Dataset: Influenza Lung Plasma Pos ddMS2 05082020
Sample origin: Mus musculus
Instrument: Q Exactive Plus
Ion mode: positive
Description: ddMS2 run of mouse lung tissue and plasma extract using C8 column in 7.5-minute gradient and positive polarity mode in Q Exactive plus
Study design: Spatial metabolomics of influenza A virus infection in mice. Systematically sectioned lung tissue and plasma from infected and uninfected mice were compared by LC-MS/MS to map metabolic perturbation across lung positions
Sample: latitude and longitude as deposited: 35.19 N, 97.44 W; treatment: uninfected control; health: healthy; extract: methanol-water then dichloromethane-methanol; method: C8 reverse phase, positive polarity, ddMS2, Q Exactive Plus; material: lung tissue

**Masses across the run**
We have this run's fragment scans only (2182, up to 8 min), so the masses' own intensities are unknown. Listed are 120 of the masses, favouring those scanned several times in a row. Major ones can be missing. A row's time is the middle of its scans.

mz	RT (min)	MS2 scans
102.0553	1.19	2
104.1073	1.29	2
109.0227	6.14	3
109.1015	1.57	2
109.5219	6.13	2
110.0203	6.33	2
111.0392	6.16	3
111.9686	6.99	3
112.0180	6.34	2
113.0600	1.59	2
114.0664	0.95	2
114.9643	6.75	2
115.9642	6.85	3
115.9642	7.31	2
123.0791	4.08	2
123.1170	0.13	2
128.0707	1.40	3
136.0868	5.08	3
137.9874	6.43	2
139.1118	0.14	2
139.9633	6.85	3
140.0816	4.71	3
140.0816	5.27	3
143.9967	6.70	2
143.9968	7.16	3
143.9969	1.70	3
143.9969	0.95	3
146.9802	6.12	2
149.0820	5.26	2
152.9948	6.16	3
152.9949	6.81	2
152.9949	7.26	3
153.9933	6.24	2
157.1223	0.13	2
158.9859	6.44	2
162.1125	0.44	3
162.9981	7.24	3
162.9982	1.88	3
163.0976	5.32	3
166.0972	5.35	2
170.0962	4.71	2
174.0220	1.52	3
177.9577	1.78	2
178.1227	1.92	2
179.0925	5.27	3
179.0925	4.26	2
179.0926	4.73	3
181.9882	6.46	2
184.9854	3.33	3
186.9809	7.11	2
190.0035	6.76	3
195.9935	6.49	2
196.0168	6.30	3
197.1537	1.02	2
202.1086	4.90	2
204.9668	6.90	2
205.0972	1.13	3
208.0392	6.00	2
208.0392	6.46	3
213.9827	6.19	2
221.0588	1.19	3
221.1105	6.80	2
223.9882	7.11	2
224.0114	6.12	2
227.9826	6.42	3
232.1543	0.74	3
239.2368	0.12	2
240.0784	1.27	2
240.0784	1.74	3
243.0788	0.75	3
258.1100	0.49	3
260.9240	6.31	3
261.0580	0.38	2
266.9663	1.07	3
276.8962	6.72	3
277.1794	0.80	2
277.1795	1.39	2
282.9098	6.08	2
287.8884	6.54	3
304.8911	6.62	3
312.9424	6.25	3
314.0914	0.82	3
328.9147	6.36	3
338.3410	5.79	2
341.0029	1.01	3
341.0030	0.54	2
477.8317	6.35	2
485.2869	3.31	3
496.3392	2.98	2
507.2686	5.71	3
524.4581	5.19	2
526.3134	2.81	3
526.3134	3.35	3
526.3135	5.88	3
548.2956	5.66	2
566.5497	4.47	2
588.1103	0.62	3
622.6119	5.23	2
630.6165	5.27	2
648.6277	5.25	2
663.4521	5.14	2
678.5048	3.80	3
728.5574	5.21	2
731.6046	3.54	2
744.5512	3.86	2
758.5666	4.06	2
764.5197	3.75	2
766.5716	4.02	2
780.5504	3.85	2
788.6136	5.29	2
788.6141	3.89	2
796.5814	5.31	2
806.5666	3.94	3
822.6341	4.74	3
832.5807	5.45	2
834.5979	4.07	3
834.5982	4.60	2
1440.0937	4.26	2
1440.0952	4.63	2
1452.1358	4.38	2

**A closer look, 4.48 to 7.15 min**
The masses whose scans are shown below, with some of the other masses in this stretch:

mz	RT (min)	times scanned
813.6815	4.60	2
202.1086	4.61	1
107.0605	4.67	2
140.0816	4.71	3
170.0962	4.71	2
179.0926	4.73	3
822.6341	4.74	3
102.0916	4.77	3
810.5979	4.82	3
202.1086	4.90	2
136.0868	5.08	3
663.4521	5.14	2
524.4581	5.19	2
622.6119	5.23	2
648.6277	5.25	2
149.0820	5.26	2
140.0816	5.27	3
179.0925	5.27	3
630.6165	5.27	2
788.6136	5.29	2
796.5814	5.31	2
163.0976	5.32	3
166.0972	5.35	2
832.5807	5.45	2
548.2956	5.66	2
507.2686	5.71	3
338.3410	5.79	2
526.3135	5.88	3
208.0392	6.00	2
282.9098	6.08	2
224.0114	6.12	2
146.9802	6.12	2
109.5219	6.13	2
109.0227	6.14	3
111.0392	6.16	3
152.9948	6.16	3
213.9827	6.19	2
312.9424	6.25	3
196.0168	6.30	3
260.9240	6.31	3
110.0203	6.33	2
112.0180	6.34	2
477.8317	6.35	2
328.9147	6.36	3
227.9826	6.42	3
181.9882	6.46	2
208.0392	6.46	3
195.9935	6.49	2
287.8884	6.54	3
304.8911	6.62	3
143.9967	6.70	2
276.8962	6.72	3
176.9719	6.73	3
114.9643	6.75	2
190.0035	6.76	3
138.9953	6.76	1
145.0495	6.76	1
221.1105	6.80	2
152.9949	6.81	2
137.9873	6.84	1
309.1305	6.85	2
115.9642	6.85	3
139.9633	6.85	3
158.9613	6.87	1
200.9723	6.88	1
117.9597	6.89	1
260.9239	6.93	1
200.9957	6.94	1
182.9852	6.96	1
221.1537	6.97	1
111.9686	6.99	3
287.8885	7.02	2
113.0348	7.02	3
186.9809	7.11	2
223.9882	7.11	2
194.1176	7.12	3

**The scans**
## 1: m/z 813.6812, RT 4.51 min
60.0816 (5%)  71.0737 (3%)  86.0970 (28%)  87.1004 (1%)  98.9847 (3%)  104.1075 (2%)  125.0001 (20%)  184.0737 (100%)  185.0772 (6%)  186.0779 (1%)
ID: Lipid: SM 42:2;O2 (C47H93N2O6P, [M+H]+).
Peak assignments: 60.0816 = C3H10N+; 86.0970 = C5H12N+; 125.0001 = C2H6O4P+; 184.0737 = C5H15NO4P+

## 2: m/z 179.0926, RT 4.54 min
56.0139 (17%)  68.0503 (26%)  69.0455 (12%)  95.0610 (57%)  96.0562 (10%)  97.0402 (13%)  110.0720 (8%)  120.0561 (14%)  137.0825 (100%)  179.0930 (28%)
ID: Ion C8H11N4O+, likely [M+H]+ of C8H10N4O; structure open.
Structure candidates for C8H10N4O [M+H]+, most likely first: 5-methyl-3-[(4-methylpyrazol-1-yl)methyl]-1,2,4-oxadiazole, Cc1cnn(Cc2noc(C)n2)c1: 0.11; 5-methyl-3-[(5-methylpyrazol-1-yl)methyl]-1,2,4-oxadiazole, Cc1nc(Cn2nccc2C)no1: 0.05; 5-methyl-3-[(3-methylpyrazol-1-yl)methyl]-1,2,4-oxadiazole, Cc1ccn(Cc2noc(C)n2)n1: 0.04; none of these: 0.80
Peak assignments: 56.0139 = C2H2NO+; 68.0503 = C4H6N+; 69.0455 = C3H5N2+; 95.0610 = C5H7N2+ (C3H4N2O lost); 96.0562 = C4H6N3+ (C4H5NO lost); 97.0402 = C4H5N2O+ (C4H6N2 lost); 110.0720 = C5H8N3+ (C3H3NO lost); 120.0561 = C6H6N3+ (C2H5NO lost); 137.0825 = C6H9N4+ (C2H2O lost); 179.0930 = C8H11N4O+ precursor

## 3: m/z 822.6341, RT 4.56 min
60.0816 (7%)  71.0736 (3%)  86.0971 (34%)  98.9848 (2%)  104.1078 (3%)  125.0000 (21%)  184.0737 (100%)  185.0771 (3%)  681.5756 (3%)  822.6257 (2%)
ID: [M+H]+ of PC O-40:5, C48H88NO7P (rule-based lipid annotation).
Peak assignments: 60.0816 = C3H10N+; 86.0971 = C5H12N+; 125.0000 = C2H6O4P+; 184.0737 = C5H15NO4P+

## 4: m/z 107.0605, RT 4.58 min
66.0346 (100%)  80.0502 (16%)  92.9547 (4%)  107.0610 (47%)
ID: Ion formula C6H7N2+; adduct and structure open.
Peak assignments: 66.0346 = C4H4N+ (C2H3N lost); 80.0502 = C5H6N+ (HCN lost); 107.0610 = C6H7N2+ precursor

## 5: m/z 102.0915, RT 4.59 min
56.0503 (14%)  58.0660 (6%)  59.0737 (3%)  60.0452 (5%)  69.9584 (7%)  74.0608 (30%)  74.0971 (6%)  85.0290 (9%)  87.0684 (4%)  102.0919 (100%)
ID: Ion formula C5H12NO+; adduct and structure open.
Peak assignments: 56.0503 = C3H6N+ (C2H6O lost); 58.0660 = C3H8N+ (C2H4O lost); 60.0452 = C2H6NO+ (C3H6 lost); 74.0608 = C3H8NO+ (C2H4 lost); 74.0971 = C4H12N+ (CO lost); 102.0919 = C5H12NO+ precursor

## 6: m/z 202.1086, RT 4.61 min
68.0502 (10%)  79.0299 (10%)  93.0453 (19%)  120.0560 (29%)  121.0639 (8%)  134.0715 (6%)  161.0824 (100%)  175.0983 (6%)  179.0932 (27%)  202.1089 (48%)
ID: Ion formula C10H12N5+; adduct and structure open.
Peak assignments: 68.0502 = C4H6N+; 79.0299 = C4H3N2+; 93.0453 = C5H5N2+; 120.0560 = C6H6N3+ (C4H6N2 lost); 134.0715 = C7H8N3+ (C3H4N2 lost); 161.0824 = C8H9N4+ (C2H3N lost); 175.0983 = C9H11N4+ (HCN lost); 202.1089 = C10H12N5+ precursor

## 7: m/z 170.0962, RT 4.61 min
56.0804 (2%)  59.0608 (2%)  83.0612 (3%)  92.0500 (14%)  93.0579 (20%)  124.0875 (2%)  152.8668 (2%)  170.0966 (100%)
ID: Ion formula C12H12N+; adduct and structure open. Class: Benzene and substituted derivatives.
Peak assignments: 92.0500 = C6H6N+ (C6H6 lost); 93.0579 = C6H7N+•; 170.0966 = C12H12N+ precursor

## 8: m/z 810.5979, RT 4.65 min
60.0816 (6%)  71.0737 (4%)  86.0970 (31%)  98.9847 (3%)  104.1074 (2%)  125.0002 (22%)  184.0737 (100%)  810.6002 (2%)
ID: Level 3: PC 38:4 | C46H84NO8P | [M+H]+.
Peak assignments: 60.0816 = C3H10N+; 86.0970 = C5H12N+; 125.0002 = C2H6O4P+; 184.0737 = C5H15NO4P+; 810.6002 = C46H85NO8P+ precursor

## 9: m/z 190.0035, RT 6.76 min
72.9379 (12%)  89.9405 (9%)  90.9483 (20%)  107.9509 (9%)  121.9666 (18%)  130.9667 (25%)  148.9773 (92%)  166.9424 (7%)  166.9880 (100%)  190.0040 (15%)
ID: Likely inorganic or metal-containing ion.

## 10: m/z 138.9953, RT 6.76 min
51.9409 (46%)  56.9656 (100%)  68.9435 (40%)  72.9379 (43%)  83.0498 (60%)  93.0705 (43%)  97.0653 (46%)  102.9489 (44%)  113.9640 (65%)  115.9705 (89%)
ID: Likely inorganic or metal-containing ion. This scan alone may not settle the call.

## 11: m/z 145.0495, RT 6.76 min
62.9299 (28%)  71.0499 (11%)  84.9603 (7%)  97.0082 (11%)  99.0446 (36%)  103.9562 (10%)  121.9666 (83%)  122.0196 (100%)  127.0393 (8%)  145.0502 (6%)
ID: Ion formula C6H9O4+; adduct and structure open. Some main peaks are unassigned, so the spectrum may be mixed.

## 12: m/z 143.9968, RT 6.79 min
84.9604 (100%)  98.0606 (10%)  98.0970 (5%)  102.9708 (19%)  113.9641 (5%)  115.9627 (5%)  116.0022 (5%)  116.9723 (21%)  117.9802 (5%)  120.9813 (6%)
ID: Likely inorganic or metal-containing ion.

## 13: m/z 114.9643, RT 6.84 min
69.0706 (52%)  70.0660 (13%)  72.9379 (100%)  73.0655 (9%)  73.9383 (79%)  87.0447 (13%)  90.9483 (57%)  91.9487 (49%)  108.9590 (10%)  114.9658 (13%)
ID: Formula: undetermined. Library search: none.

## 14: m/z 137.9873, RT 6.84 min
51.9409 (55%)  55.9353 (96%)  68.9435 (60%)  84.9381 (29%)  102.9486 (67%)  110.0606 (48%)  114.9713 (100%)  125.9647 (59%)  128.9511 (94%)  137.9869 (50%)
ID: Likely inorganic or metal-containing ion.

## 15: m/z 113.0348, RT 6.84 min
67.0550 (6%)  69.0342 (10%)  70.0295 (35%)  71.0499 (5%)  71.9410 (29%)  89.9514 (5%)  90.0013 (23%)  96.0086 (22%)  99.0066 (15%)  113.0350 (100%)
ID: Likely Uracil, O=c1cc[nH]c(=O)[nH]1 (C4H4N2O2, [M+H]+).

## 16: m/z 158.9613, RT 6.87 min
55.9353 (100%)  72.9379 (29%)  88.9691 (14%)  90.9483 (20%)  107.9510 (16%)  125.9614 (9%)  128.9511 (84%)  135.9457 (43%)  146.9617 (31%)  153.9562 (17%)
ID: Likely salt cluster ion.

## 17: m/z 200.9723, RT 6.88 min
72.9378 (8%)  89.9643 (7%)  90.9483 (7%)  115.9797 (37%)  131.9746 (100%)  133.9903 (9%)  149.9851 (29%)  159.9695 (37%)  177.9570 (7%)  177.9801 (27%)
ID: Likely inorganic or metal-containing ion.

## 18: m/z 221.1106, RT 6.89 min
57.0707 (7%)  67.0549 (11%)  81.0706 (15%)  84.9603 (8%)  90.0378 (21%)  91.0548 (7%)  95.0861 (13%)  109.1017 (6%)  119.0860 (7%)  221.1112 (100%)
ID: Likely Xylazine, Cc1cccc(C)c1NC1=NCCCS1 (C12H16N2S, [M+H]+).
Structure candidates for C12H16N2S [M+H]+, most likely first: Xylazine, Cc1cccc(C)c1NC1=NCCCS1: 0.89; none of these: 0.11
Peak assignments: 57.0707 = C4H9+; 67.0549 = C5H7+; 81.0706 = C6H9+; 90.0378 = C3H8NS+; 91.0548 = C7H7+; 95.0861 = C7H11+; 109.1017 = C8H13+; 119.0860 = C9H11+; 221.1112 = C12H17N2S+ precursor

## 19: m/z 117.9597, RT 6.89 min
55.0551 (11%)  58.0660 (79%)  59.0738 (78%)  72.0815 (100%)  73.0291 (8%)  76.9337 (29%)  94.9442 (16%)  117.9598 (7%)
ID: Formula: undetermined. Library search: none.

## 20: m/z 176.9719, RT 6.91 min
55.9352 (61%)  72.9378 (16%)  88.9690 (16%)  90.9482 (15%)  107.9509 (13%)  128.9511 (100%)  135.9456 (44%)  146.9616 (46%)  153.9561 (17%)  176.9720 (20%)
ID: Likely inorganic or metal-containing ion.

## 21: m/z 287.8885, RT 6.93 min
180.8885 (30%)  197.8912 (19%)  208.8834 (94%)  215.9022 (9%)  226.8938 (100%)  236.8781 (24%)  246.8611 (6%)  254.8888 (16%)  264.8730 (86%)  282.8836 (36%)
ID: Likely inorganic or metal-containing ion.

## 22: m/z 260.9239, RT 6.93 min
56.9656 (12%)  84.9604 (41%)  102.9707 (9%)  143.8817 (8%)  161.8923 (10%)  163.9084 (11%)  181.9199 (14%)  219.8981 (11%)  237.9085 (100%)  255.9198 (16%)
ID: Likely inorganic or metal-containing ion.

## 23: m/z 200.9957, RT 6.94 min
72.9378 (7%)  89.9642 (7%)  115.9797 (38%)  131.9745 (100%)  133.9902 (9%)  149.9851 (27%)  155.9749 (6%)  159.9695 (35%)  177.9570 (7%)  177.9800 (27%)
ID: Likely inorganic or metal-containing ion.

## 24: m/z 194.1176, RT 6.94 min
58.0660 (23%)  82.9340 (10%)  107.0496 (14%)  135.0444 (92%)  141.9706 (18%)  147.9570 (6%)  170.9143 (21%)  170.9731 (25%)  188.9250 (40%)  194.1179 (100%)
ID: Ion C11H16NO2+, likely [M+H]+ of C11H15NO2; structure open. This scan alone may not settle the call.
Peak assignments: 58.0660 = C3H8N+; 107.0496 = C7H7O+ (C4H9NO lost); 135.0444 = C8H7O2+ (C3H9N lost); 194.1179 = C11H16NO2+ precursor

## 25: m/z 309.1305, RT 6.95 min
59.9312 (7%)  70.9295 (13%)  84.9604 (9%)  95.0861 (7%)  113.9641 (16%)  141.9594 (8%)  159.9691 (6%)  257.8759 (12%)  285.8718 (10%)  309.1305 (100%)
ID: Tentative composition C11H21N2O8+. The call may need more than this one scan.

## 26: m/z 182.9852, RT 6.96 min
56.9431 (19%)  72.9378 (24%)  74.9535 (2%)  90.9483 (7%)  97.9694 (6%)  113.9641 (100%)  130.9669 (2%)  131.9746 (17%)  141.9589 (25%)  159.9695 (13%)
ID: Likely inorganic or metal-containing ion.

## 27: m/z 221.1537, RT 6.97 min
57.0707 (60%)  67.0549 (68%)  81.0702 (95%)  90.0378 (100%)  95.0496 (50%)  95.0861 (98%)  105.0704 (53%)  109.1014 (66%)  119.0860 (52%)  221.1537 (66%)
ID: Ion formula C14H21O2+; adduct and structure open.
Peak assignments: 57.0707 = C4H9+; 67.0549 = C5H7+; 81.0702 = C6H9+; 95.0496 = C6H7O+; 95.0861 = C7H11+; 105.0704 = C8H9+; 109.1014 = C8H13+; 119.0860 = C9H11+; 221.1537 = C14H21O2+ precursor

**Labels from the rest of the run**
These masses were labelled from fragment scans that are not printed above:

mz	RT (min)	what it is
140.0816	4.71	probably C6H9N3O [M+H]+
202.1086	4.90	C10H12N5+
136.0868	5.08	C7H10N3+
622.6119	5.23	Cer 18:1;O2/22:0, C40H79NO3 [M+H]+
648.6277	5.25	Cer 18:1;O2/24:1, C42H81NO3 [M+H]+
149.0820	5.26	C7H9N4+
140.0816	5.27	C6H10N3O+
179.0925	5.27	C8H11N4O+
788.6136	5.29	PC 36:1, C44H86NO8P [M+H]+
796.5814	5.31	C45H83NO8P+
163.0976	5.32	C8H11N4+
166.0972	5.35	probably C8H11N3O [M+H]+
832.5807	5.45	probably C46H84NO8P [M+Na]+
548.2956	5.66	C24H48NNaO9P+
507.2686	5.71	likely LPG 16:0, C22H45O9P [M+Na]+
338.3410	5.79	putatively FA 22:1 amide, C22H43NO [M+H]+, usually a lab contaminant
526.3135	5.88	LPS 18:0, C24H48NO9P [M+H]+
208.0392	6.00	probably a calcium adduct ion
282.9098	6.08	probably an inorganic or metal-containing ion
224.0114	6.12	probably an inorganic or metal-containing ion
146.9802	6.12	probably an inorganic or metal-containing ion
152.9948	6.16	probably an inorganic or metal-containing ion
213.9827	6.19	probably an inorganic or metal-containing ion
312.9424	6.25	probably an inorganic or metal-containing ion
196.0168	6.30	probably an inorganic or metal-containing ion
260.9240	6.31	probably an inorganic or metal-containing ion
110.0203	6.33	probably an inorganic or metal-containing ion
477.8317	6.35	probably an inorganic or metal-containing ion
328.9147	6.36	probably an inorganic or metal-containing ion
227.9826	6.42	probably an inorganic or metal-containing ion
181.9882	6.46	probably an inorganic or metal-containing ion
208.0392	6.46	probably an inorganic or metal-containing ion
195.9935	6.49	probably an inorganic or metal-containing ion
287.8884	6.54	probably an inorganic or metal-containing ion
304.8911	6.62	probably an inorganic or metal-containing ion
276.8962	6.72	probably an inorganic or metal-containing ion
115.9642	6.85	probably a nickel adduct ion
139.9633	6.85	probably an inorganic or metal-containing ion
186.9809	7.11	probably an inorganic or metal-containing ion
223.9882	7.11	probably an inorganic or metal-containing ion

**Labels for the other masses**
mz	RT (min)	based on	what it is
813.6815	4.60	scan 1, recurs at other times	SM 42:2;O2, C47H93N2O6P [M+H]+ (perhaps background, or a peak's tail)
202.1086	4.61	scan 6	C10H12N5+
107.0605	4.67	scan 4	C6H7N2+
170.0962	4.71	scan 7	C12H12N+
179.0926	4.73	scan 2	probably C8H10N4O [M+H]+
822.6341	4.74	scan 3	PC O-40:5, C48H88NO7P [M+H]+
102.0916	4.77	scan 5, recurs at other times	C5H12NO+ (perhaps background, or a peak's tail)
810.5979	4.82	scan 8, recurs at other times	PC 38:4, C46H84NO8P [M+H]+ (perhaps background, or a peak's tail)
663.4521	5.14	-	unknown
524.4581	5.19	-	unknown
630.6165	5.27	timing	probably [M+H-H2O]+ of the molecule that gives 648.6277 (Cer 18:1;O2/24:1)
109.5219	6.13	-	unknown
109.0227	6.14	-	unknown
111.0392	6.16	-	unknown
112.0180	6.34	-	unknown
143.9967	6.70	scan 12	probably an inorganic or metal-containing ion
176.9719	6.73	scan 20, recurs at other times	probably an inorganic or metal-containing ion (perhaps background, or a peak's tail)
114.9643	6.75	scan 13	unknown
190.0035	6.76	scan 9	probably an inorganic or metal-containing ion
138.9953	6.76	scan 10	probably an inorganic or metal-containing ion
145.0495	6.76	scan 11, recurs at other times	probably C6H9O4+ (the spectrum may be mixed) (perhaps background, or a peak's tail)
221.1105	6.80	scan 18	likely Xylazine, C12H16N2S [M+H]+
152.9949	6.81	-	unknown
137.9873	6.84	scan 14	probably an inorganic or metal-containing ion
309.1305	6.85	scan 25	tentatively C11H21N2O8+
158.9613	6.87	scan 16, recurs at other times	probably a salt cluster ion (perhaps background, or a peak's tail)
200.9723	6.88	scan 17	probably an inorganic or metal-containing ion
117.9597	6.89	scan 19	unknown
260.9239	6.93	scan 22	probably an inorganic or metal-containing ion
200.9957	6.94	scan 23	probably an inorganic or metal-containing ion
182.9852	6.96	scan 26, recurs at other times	probably an inorganic or metal-containing ion (perhaps background, or a peak's tail)
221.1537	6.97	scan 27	C14H21O2+
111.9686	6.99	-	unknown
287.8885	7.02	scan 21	probably an inorganic or metal-containing ion
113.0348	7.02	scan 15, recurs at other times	likely Uracil, C4H4N2O2 [M+H]+ (perhaps background, or a peak's tail)
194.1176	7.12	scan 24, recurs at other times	probably C11H15NO2 [M+H]+ (perhaps background, or a peak's tail)

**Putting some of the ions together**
- At 5.25 min, 2 masses probably come from one molecule, Cer 18:1;O2/24:1 (C42H81NO3): 648.6277 [M+H]+ and 630.6165 [M+H-H2O]+.